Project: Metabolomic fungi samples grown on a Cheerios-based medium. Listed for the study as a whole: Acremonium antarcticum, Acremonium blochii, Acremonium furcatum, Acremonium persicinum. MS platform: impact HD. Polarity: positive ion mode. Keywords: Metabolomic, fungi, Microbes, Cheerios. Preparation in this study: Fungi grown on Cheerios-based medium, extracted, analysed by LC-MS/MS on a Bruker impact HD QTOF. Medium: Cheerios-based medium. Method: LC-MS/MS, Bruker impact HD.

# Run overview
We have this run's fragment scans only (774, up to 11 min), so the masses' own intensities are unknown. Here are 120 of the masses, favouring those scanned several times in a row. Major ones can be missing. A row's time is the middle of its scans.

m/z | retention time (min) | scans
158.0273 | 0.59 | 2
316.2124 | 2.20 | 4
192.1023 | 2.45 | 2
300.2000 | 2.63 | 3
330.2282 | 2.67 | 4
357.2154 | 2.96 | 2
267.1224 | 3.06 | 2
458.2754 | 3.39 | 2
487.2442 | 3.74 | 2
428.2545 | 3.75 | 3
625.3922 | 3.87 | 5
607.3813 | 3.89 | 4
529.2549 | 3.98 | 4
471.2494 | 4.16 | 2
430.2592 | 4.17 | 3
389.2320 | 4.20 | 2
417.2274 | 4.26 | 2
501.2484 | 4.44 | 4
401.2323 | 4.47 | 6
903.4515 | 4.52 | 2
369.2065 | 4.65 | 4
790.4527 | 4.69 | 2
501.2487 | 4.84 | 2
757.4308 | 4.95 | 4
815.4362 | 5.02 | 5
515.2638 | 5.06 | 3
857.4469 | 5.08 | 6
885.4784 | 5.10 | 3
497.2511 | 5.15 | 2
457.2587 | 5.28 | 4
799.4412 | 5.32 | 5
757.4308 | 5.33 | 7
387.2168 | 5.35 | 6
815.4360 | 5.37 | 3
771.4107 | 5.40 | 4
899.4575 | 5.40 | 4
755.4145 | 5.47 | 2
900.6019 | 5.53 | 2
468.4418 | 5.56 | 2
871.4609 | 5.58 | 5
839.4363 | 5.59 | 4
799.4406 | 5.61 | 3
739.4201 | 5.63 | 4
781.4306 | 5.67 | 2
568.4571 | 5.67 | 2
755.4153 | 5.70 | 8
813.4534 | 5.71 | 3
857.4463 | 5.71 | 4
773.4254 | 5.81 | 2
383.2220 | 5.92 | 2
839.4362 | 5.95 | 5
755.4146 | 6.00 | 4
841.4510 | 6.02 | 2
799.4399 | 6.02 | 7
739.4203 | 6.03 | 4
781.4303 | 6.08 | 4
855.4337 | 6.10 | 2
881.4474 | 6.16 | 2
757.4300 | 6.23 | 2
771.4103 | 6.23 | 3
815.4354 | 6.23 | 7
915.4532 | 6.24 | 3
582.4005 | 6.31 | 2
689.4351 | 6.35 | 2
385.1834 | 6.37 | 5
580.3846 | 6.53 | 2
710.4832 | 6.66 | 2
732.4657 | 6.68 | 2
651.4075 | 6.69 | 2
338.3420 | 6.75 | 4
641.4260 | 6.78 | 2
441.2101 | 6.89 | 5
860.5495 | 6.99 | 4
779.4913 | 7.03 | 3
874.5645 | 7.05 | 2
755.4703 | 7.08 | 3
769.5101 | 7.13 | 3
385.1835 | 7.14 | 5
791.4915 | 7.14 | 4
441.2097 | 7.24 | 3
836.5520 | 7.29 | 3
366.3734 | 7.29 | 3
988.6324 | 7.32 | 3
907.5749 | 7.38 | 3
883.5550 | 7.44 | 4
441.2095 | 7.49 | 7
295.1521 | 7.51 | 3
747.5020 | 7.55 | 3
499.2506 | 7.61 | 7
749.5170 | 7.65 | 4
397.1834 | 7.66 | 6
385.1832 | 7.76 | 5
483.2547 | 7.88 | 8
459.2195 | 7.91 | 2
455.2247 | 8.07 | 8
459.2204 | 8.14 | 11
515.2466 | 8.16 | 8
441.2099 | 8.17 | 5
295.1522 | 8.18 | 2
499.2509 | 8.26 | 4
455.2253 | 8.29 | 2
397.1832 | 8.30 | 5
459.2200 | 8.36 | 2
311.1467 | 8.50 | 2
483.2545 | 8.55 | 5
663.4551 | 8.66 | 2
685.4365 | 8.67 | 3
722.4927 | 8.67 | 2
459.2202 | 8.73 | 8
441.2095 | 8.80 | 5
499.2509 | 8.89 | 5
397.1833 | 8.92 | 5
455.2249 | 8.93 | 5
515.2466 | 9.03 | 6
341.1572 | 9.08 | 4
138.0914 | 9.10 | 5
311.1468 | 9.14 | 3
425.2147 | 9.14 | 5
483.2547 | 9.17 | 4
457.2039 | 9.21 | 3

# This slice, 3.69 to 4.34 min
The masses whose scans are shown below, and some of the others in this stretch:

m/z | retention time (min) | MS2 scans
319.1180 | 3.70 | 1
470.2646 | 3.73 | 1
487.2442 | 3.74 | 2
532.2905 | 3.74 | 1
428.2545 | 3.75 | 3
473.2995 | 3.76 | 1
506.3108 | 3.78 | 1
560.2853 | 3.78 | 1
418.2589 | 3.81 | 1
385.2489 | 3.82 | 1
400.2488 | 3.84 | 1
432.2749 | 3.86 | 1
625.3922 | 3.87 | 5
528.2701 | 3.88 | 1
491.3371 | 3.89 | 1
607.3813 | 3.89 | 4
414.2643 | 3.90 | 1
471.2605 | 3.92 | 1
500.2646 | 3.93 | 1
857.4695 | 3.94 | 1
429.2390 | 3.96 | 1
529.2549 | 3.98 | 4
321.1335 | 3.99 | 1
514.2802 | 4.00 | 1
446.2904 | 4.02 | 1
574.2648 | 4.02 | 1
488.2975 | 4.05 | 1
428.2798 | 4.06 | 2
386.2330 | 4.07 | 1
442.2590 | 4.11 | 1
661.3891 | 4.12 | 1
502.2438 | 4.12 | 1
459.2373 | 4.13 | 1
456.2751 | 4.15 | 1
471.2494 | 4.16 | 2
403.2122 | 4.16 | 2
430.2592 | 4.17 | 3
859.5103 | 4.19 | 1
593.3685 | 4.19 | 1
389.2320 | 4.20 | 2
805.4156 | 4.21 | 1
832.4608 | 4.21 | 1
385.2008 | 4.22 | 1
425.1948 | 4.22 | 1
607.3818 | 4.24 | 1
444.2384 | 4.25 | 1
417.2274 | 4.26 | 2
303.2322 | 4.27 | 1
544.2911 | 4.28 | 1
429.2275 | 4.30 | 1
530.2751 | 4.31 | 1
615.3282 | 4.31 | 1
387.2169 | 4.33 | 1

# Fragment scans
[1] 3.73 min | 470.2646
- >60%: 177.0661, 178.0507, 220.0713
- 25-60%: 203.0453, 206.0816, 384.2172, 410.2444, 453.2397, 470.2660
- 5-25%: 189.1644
Best ion formula, uncertain: C26H36N3O5+.
Fragment ions:
m/z 177.0661 C9H9N2O2+
m/z 178.0507 C9H8NO3+
m/z 189.1644 C14H21+
m/z 203.0453 C10H7N2O3+
m/z 206.0816 C11H12NO3+
m/z 220.0713 C10H10N3O3+
m/z 384.2172 C23H30NO4+ (loss of C3H6N2O)
m/z 410.2444 C24H32N3O3+ (loss of C2H4O2)
m/z 453.2397 C26H33N2O5+ (loss of NH3)
m/z 470.2660 C26H36N3O5+ precursor

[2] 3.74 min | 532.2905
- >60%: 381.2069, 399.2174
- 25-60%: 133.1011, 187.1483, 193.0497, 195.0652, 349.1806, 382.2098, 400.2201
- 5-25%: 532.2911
Best ion formula, uncertain: C30H38N5O4+. This ion alone may not settle the call.
Fragment ions:
m/z 133.1011 C10H13+
m/z 187.1483 C14H19+
m/z 349.1806 C23H25O3+
m/z 399.2174 C25H27N4O+
m/z 532.2911 C30H38N5O4+ precursor

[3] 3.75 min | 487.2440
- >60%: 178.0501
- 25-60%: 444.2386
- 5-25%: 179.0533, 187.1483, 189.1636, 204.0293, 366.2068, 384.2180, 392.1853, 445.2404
Ion C26H35N2O7+, likely [M+H]+ of C26H34N2O7; structure open.
Fragment ions:
m/z 178.0501 C9H8NO3+
m/z 187.1483 C14H19+
m/z 189.1636 C14H21+
m/z 204.0293 C10H6NO4+
m/z 366.2068 C23H28NO3+
m/z 384.2180 C23H30NO4+
m/z 392.1853 C24H26NO4+
m/z 444.2386 C25H34NO6+ (loss of HNCO)

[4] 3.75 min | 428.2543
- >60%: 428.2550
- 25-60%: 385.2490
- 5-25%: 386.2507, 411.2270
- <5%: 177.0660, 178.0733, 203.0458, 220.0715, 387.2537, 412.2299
Ion C24H34N3O4+, likely [M+H]+ of C24H33N3O4; structure open.
Fragment ions:
m/z 177.0660 C9H9N2O2+
m/z 203.0458 C10H7N2O3+
m/z 220.0715 C10H10N3O3+
m/z 385.2490 C23H33N2O3+ (loss of HNCO)
m/z 411.2270 C24H31N2O4+ (loss of NH3)
m/z 428.2550 C24H34N3O4+ precursor

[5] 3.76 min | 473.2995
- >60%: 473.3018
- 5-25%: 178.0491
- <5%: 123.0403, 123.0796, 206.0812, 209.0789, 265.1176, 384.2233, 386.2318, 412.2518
No annotation.

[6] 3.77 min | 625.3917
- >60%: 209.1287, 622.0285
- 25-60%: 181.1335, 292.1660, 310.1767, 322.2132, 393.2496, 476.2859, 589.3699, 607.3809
Ion C30H53N6O8+, likely [M+H]+ of C30H52N6O8; structure open.
Fragment ions:
m/z 181.1335 C10H17N2O+
m/z 209.1287 C11H17N2O2+
m/z 292.1660 C15H22N3O3+
m/z 589.3699 C30H49N6O6+ (loss of 2 H2O)
m/z 607.3809 C30H51N6O7+ (loss of H2O)

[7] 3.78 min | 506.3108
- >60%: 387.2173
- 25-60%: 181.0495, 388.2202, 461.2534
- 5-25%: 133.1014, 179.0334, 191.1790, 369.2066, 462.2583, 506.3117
Ion C28H44NO7+, likely [M+NH4]+ of C28H40O7; structure open.
Fragment ions:
m/z 133.1014 C10H13+
m/z 179.0334 C9H7O4+
m/z 181.0495 C9H9O4+
m/z 191.1790 C14H23+
m/z 387.2173 C23H31O5+
m/z 461.2534 C26H37O7+ (loss of C2H7N)
m/z 506.3117 C28H44NO7+ precursor

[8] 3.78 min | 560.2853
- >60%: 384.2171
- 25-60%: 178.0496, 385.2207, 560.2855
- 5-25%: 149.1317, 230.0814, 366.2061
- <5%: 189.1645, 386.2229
Small ions: 149.1317 C11H17+. Ranked ion formulas (unconfirmed): C30H42NO9+, score 0.29.

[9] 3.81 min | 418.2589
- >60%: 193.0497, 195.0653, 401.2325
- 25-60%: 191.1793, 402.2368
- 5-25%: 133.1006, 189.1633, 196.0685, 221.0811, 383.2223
Ion C24H36NO5+, likely [M+NH4]+ of C24H32O5; structure open.
Fragment ions:
m/z 133.1006 C10H13+
m/z 189.1633 C14H21+
m/z 191.1793 C14H23+
m/z 193.0497 C10H9O4+
m/z 195.0653 C10H11O4+
m/z 221.0811 C12H13O4+
m/z 383.2223 C24H31O4+ (loss of H2O + NH3)
m/z 401.2325 C24H33O5+ (loss of NH3)

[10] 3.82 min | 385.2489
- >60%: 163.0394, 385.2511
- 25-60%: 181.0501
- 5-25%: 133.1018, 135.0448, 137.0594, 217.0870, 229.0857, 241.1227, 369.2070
Small ions: 133.1018 C10H13+.

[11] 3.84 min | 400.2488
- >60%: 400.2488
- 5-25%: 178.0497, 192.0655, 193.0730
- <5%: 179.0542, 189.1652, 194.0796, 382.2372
Ion C24H34NO4+, likely [M+H]+ of C24H33NO4; structure open.
Structure candidates for C24H33NO4 [M+H]+, most likely first:
CC1NC(=O)c2cc(O)c3c(c21)OC12CCC(O)C(C)(C)C1CCC(C)C2(C)C3 0.12
COc1cc2c(c3c1CC1(O3)C(C)CCC3C(C)(C)C(O)CCC31C)CNC2=O (in silico) 0.06
CC1CCC2C(C)(C)C(O)CCC23Oc2c(c(O)cc4c2CN(C)C4=O)CC13C 0.04
Stachybotrin E, CC1CCC2C(C)(C)C(O)CCC2(C)C12Cc1c(O)cc3c(c1O2)CN(C)C3=O 0.03
other 0.75
Fragment ions:
m/z 178.0497 C9H8NO3+
m/z 192.0655 C10H10NO3+
m/z 194.0796 C10H12NO3+
m/z 382.2372 C24H32NO3+ (loss of H2O)
m/z 400.2488 C24H34NO4+ precursor

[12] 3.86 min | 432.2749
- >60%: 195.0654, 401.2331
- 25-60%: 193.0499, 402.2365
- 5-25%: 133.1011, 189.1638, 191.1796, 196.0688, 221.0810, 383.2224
Losses from the precursor: CH5N to 401.2331. Ranked ion formulas (unconfirmed): C25H38NO5+, score 0.66. Assuming C25H38NO5+: peaks explained: 401.2331 C24H33O5+, 383.2224 C24H31O4+, 221.0810 C12H13O4+, 195.0654 C10H11O4+, 193.0499 C10H9O4+, 191.1796 C14H23+, 189.1638 C14H21+, 133.1011 C10H13+.

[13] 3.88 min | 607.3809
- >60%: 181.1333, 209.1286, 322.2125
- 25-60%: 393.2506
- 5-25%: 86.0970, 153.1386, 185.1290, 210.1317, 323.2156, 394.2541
Appears at about the same time as scan 6, and together they fit one molecule, C30H52N6O8, as [M+H]+ there and [M+H-H2O]+ here. The ion is then C30H51N6O7+.
Structure candidates for C30H50N6O7 [M+H]+, most likely first:
fusahexin, CC(C)CC1NC(=O)C(C)NC(=O)C(CC(C)C)NC(=O)C(CC(C)C)NC(=O)C2CCC3OC(C)C(NC1=O)C(=O)N32 0.10
CCC(C)C1NC(=O)C2CC=CN2C(=O)C(C(C)O)NC(=O)C(CC(C)C)NC(=O)C(C)NC(=O)C(CC(C)C)NC1=O (in silico) 0.07
other 0.83
Fragment ions:
m/z 86.0970 C5H12N+
m/z 153.1386 C9H17N2+
m/z 181.1333 C10H17N2O+
m/z 185.1290 C9H17N2O2+
m/z 209.1286 C11H17N2O2+
m/z 322.2125 C17H28N3O3+
m/z 393.2506 C20H33N4O4+

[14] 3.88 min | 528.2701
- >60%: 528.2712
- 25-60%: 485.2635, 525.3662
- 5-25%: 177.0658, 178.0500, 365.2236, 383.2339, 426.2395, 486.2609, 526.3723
Losses from the precursor: C2H2O to 486.2609, HNCO to 485.2635.

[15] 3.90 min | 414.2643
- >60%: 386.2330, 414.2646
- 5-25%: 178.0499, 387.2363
Best ion formula, uncertain: C25H36NO4+.
Fragment ions:
m/z 178.0499 C9H8NO3+
m/z 386.2330 C23H32NO4+ (loss of C2H4)
m/z 414.2646 C25H36NO4+ precursor

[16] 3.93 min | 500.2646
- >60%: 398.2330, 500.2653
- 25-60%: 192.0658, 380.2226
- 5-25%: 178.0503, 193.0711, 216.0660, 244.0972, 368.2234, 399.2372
Ion C28H38NO7+, likely [M+H]+ of C28H37NO7; structure open.
Fragment ions:
m/z 178.0503 C9H8NO3+
m/z 192.0658 C10H10NO3+
m/z 216.0660 C12H10NO3+
m/z 244.0972 C14H14NO3+
m/z 368.2234 C23H30NO3+
m/z 380.2226 C24H30NO3+
m/z 398.2330 C24H32NO4+
m/z 500.2653 C28H38NO7+ precursor

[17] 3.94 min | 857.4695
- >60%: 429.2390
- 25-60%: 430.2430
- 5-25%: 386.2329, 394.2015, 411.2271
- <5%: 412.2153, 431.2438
Ion C48H65N4O10+, likely [2M+H]+ of C24H32N2O5; structure open. This ion alone may not settle the call.
Fragment ions:
m/z 386.2329 C23H32NO4+
m/z 394.2015 C24H28NO4+
m/z 411.2271 C24H31N2O4+
m/z 412.2153 C17H34NO10+

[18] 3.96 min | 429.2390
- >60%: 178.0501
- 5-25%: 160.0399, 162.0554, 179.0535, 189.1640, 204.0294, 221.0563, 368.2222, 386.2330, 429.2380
Elutes with scan 17, and together they fit one molecule, C24H32N2O5, as [2M+H]+ there and [M+H]+ here. That would make the ion C24H33N2O5+.
Fragment ions:
m/z 160.0399 C9H6NO2+
m/z 162.0554 C9H8NO2+
m/z 178.0501 C9H8NO3+
m/z 189.1640 C14H21+
m/z 204.0294 C10H6NO4+
m/z 221.0563 C10H9N2O4+
m/z 368.2222 C23H30NO3+ (loss of CH3NO2)
m/z 386.2330 C23H32NO4+ (loss of HNCO)
m/z 429.2380 C24H33N2O5+ precursor

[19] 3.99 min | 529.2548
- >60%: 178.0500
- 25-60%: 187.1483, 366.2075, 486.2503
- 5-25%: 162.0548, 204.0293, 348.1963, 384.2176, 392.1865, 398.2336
Losses from the precursor: HNCO to 486.2503. Ranked ion formulas (unconfirmed): C28H37N2O8+, score 0.40.

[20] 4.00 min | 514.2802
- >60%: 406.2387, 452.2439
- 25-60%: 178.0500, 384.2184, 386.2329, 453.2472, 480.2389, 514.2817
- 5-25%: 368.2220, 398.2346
Best ion formula, uncertain: C29H40NO7+.
Fragment ions:
m/z 178.0500 C9H8NO3+
m/z 368.2220 C23H30NO3+
m/z 384.2184 C23H30NO4+
m/z 386.2329 C23H32NO4+
m/z 398.2346 C24H32NO4+
m/z 406.2387 C26H32NO3+
m/z 452.2439 C27H34NO5+ (loss of C2H6O2)
m/z 480.2389 C28H34NO6+
m/z 514.2817 C29H40NO7+ precursor

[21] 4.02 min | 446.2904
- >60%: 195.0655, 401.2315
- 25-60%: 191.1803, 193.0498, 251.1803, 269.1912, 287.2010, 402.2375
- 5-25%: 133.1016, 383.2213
Losses from the precursor: C2H7N to 401.2315. Ranked ion formulas (unconfirmed): C26H40NO5+, score 0.70. Assuming C26H40NO5+: fragment formulas: 401.2315 C24H33O5+, 383.2213 C24H31O4+, 287.2010 C19H27O2+, 269.1912 C19H25O+, 251.1803 C19H23+, 195.0655 C10H11O4+, 193.0498 C10H9O4+, 191.1803 C14H23+, 133.1016 C10H13+.

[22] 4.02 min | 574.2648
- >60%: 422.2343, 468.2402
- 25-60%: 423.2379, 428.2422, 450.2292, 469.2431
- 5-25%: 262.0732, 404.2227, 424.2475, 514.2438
[M+H]+ of C30H39NO10; a weak lead is CC(=O)OC1C(O)CC2(C)C(CCC(C)C23Cc2c(O)cc4c(c2O3)CN(C(CCC(=O)O)C(=O)O)C4=O)C1(C)C or something close to it. Class: Carboxylic acids and derivatives.
Structure candidates for C30H39NO10 [M+H]+, most likely first:
CC(=O)OC1C(O)CC2(C)C(CCC(C)C23Cc2c(O)cc4c(c2O3)CN(C(CCC(=O)O)C(=O)O)C4=O)C1(C)C 0.12
CC(=O)OC1CC2(C)C(CCC(C)C23Cc2c(O)cc4c(c2O3)CN(C(CCC(=O)O)C(=O)O)C4=O)C(C)(C)C1O 0.12
other 0.76
Fragment ions:
m/z 404.2227 C26H30NO3+
m/z 424.2475 C26H34NO4+
m/z 428.2422 C25H34NO5+
m/z 468.2402 C27H34NO6+
m/z 514.2438 C28H36NO8+ (loss of C2H4O2)

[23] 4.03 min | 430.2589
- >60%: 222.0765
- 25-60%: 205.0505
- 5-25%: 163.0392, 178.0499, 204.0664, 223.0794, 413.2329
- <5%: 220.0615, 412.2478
Likely Stachybotramide, CC1CCC2C(C)(C)C(O)CCC2(C)C12Cc1c(O)cc3c(c1O2)CN(CCO)C3=O or a close isomer (C25H35NO5, [M+H]+).
Fragment ions:
m/z 163.0392 C9H7O3+
m/z 178.0499 C9H8NO3+
m/z 204.0664 C11H10NO3+
m/z 205.0505 C11H9O4+
m/z 220.0615 C11H10NO4+
m/z 222.0765 C11H12NO4+
m/z 412.2478 C25H34NO4+ (loss of H2O)
m/z 413.2329 C25H33O5+ (loss of NH3)

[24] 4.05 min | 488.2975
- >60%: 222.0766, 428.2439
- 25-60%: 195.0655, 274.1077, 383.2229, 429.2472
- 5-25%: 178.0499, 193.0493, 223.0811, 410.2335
Ion C28H42NO6+, likely [M+H]+ of C28H41NO6; structure open.
Fragment ions:
m/z 178.0499 C9H8NO3+
m/z 193.0493 C10H9O4+
m/z 195.0655 C10H11O4+
m/z 222.0766 C11H12NO4+
m/z 274.1077 C15H16NO4+
m/z 383.2229 C24H31O4+
m/z 410.2335 C25H32NO4+
m/z 428.2439 C25H34NO5+ (loss of C3H8O)

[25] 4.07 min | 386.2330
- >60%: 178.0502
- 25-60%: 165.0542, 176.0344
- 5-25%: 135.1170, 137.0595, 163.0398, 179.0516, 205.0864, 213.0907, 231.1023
Best ion formula, uncertain: C23H32NO4+.
Fragment ions:
m/z 135.1170 C10H15+
m/z 137.0595 C8H9O2+
m/z 163.0398 C9H7O3+
m/z 165.0542 C9H9O3+
m/z 176.0344 C9H6NO3+
m/z 178.0502 C9H8NO3+
m/z 205.0864 C12H13O3+
m/z 213.0907 C14H13O2+
m/z 231.1023 C14H15O3+

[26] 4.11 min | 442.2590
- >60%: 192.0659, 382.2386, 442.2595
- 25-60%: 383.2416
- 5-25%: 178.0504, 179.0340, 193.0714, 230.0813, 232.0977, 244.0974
Ion C26H36NO5+, likely [M+H]+ of C26H35NO5; structure open.
Fragment ions:
m/z 178.0504 C9H8NO3+
m/z 179.0340 C9H7O4+
m/z 192.0659 C10H10NO3+
m/z 230.0813 C13H12NO3+
m/z 232.0977 C13H14NO3+
m/z 244.0974 C14H14NO3+
m/z 382.2386 C24H32NO3+ (loss of C2H4O2)
m/z 442.2595 C26H36NO5+ precursor

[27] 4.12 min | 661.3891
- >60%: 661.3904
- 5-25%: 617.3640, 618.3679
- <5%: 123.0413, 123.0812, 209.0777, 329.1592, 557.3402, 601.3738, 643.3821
Best ion formula, uncertain: C31H54N6NaO8+.

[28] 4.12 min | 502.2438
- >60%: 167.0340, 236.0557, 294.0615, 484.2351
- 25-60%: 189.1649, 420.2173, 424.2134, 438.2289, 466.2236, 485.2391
Best ion formula, uncertain: C27H36NO8+.
Fragment ions:
m/z 167.0340 C8H7O4+
m/z 189.1649 C14H21+
m/z 236.0557 C11H10NO5+
m/z 294.0615 C13H12NO7+
m/z 420.2173 C26H30NO4+
m/z 424.2134 C25H30NO5+ (loss of C2H6O3)
m/z 438.2289 C26H32NO5+ (loss of CH2O2 + H2O)
m/z 466.2236 C27H32NO6+ (loss of 2 H2O)
m/z 484.2351 C27H34NO7+ (loss of H2O)

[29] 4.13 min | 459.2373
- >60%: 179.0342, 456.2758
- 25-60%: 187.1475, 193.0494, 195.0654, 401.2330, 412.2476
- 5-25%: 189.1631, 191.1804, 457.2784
Ion C26H35O7+, likely [M+H]+ of C26H34O7; structure open.
Fragment ions:
m/z 179.0342 C9H7O4+
m/z 187.1475 C14H19+
m/z 189.1631 C14H21+
m/z 191.1804 C14H23+
m/z 193.0494 C10H9O4+
m/z 195.0654 C10H11O4+
m/z 401.2330 C24H33O5+ (loss of C2H2O2)

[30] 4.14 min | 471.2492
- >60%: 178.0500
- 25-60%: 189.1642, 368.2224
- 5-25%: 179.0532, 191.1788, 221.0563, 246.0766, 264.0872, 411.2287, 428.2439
Ion C26H35N2O6+, likely [M+H]+ of C26H34N2O6; structure open.
Structure candidates for C26H34N2O6 [M+H]+, most likely first:
CC(=O)OC1CCC2(C)C(CCC(C)C23Cc2c(O)cc4c(c2O3)CN(C(N)=O)C4=O)C1(C)C (in silico) 0.07
CC(=O)OC1CCC23Oc4c(c(O)cc5c4CN(C(N)=O)C5=O)CC2(C)C(C)CCC3C1(C)C (in silico) 0.04
other 0.89
Fragment ions:
m/z 178.0500 C9H8NO3+
m/z 189.1642 C14H21+
m/z 191.1788 C14H23+
m/z 221.0563 C10H9N2O4+
m/z 246.0766 C13H12NO4+
m/z 264.0872 C13H14NO5+
m/z 368.2224 C23H30NO3+
m/z 411.2287 C24H31N2O4+ (loss of C2H4O2)
m/z 428.2439 C25H34NO5+ (loss of HNCO)

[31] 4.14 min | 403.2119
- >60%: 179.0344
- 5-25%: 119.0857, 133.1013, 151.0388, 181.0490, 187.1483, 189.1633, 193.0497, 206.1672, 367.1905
The ion is C23H31O6+.
Fragment ions:
m/z 119.0857 C9H11+
m/z 133.1013 C10H13+
m/z 151.0388 C8H7O3+
m/z 179.0344 C9H7O4+
m/z 181.0490 C9H9O4+
m/z 187.1483 C14H19+
m/z 189.1633 C14H21+
m/z 193.0497 C10H9O4+
m/z 367.1905 C23H27O4+ (loss of 2 H2O)

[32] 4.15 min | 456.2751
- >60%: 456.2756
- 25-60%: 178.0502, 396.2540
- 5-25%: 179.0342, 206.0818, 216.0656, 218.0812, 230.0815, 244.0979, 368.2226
Ion C27H38NO5+, likely [M+H]+ of C27H37NO5; structure open.
Fragment ions:
m/z 178.0502 C9H8NO3+
m/z 179.0342 C9H7O4+
m/z 206.0818 C11H12NO3+
m/z 216.0656 C12H10NO3+
m/z 218.0812 C12H12NO3+
m/z 230.0815 C13H12NO3+
m/z 244.0979 C14H14NO3+
m/z 368.2226 C23H30NO3+ (loss of C4H8O2)
m/z 396.2540 C25H34NO3+ (loss of C2H4O2)
m/z 456.2756 C27H38NO5+ precursor

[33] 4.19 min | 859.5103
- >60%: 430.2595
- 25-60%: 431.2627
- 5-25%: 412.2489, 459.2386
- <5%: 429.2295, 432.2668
Comes out with scan 23, and the two masses fit one molecule, C25H35NO5, as [M+H]+ there and [2M+H]+ here. The ion is then C50H71N2O10+.
Fragment ions:
m/z 412.2489 C25H34NO4+
m/z 430.2595 C25H36NO5+

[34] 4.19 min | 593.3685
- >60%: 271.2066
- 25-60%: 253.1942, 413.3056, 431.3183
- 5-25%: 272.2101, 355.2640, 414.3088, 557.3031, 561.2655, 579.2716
Ion C33H53O9+, likely [M+H]+ of C33H52O9; structure open.
Fragment ions:
m/z 253.1942 C19H25+
m/z 271.2066 C19H27O+
m/z 355.2640 C24H35O2+
m/z 413.3056 C27H41O3+

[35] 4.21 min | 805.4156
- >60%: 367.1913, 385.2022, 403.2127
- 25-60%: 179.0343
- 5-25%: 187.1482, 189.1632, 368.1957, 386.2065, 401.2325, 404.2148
The ion is C46H61O12+.
Fragment ions:
m/z 179.0343 C9H7O4+
m/z 187.1482 C14H19+
m/z 189.1632 C14H21+
m/z 367.1913 C23H27O4+
m/z 385.2022 C23H29O5+
m/z 401.2325 C24H33O5+
m/z 403.2127 C23H31O6+

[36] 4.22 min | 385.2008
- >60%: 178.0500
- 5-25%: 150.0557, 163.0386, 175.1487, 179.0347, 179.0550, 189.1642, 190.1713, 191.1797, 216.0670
Ion C23H29O5+, likely [M+H]+ of C23H28O5; structure open. Some main peaks are unassigned, so the spectrum may be mixed.

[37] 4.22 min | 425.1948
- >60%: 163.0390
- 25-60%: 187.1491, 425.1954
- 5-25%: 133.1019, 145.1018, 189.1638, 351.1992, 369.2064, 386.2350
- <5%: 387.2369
Ion C23H30NaO6+, likely [M+Na]+ of C23H30O6; structure open. This ion alone may not settle the call.
Fragment ions:
m/z 133.1019 C10H13+
m/z 145.1018 C11H13+
m/z 163.0390 C9H7O3+
m/z 187.1491 C14H19+
m/z 189.1638 C14H21+
m/z 425.1954 C23H30NaO6+ precursor

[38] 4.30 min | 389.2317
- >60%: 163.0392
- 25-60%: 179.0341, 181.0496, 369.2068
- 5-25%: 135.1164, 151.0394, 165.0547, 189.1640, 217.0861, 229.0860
Best ion formula, uncertain: C23H33O5+.
Fragment ions:
m/z 135.1164 C10H15+
m/z 151.0394 C8H7O3+
m/z 163.0392 C9H7O3+
m/z 165.0547 C9H9O3+
m/z 179.0341 C9H7O4+
m/z 181.0496 C9H9O4+
m/z 189.1640 C14H21+
m/z 217.0861 C13H13O3+
m/z 229.0860 C14H13O3+

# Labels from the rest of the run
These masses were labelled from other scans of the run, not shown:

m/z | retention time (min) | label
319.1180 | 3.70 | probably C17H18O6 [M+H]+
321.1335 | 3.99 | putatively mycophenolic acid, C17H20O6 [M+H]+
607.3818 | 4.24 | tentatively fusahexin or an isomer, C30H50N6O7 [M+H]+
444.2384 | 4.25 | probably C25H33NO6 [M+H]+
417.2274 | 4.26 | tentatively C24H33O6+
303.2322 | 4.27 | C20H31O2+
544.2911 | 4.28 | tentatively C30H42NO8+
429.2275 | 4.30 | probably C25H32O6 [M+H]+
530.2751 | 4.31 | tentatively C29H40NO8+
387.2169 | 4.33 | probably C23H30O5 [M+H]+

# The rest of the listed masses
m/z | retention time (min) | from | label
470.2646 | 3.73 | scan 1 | tentatively C26H36N3O5+
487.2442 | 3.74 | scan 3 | probably C26H34N2O7 [M+H]+
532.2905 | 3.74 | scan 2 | tentatively C30H38N5O4+
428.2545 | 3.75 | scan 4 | probably C24H33N3O4 [M+H]+
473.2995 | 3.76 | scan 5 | no label
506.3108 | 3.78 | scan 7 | probably C28H40O7 [M+NH4]+
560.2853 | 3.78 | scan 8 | no label
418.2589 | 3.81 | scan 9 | probably C24H32O5 [M+NH4]+
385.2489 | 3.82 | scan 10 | no label
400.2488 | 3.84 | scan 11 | probably C24H33NO4 [M+H]+
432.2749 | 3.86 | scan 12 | no label
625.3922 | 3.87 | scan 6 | probably C30H52N6O8 [M+H]+
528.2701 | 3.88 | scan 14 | no label
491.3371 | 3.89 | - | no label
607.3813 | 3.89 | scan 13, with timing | probably [M+H-H2O]+ of the molecule that gives 625.3922 (C30H52N6O8)
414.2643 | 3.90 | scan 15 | tentatively C25H36NO4+
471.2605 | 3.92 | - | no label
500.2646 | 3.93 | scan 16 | probably C28H37NO7 [M+H]+
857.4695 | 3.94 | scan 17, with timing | probably [2M+H]+ of the molecule that gives 429.2390 (C24H32N2O5)
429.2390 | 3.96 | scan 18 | probably C24H32N2O5 [M+H]+
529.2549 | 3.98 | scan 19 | no label
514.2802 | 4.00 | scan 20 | tentatively C29H40NO7+
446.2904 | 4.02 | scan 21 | no label
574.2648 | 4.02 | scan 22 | tentatively CC(=O)OC1C(O)CC2(C)C(CCC(C)C23Cc2c(O)cc4c(c2O3)CN(C(CCC(=O)O)C(=O)O)C4=O)C1(C)C or an isomer, C30H39NO10 [M+H]+
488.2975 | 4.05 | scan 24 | probably C28H41NO6 [M+H]+
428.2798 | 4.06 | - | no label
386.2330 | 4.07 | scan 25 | tentatively C23H32NO4+
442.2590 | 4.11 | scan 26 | probably C26H35NO5 [M+H]+
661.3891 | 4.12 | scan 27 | tentatively C31H54N6NaO8+
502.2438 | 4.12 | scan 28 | tentatively C27H36NO8+
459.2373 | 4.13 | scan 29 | probably C26H34O7 [M+H]+
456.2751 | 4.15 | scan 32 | probably C27H37NO5 [M+H]+
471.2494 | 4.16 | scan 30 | probably C26H34N2O6 [M+H]+
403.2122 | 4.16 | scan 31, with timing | probably [M+H]+ of the molecule that gives 425.1948 (C23H30O6)
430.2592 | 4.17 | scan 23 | likely Stachybotramide or an isomer, C25H35NO5 [M+H]+
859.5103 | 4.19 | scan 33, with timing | probably [2M+H]+ of the molecule that gives 430.2592 (likely Stachybotramide or an isomer)
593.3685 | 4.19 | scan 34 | probably C33H52O9 [M+H]+
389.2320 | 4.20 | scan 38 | tentatively C23H33O5+
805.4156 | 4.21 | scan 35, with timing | probably [2M+H]+ of the molecule that gives 425.1948 (C23H30O6)
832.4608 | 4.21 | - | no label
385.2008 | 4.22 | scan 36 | probably C23H28O5 [M+H]+ (the spectrum may be mixed)
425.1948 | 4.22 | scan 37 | probably C23H30O6 [M+Na]+
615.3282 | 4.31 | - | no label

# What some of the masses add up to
- At 3.87 min, 2 masses probably come from one molecule, C30H52N6O8: 625.3922 [M+H]+ and 607.3813 [M+H-H2O]+.
- At 3.96 min, 2 masses probably come from one molecule, C24H32N2O5: 429.2390 [M+H]+ and 857.4695 [2M+H]+.
- At 4.17 min, 2 masses probably come from one molecule, likely Stachybotramide or an isomer (C25H35NO5): 430.2592 [M+H]+ and 859.5103 [2M+H]+.
- At 4.22 min, 3 masses probably come from one molecule, C23H30O6: 425.1948 [M+Na]+, 403.2122 [M+H]+ and 805.4156 [2M+H]+.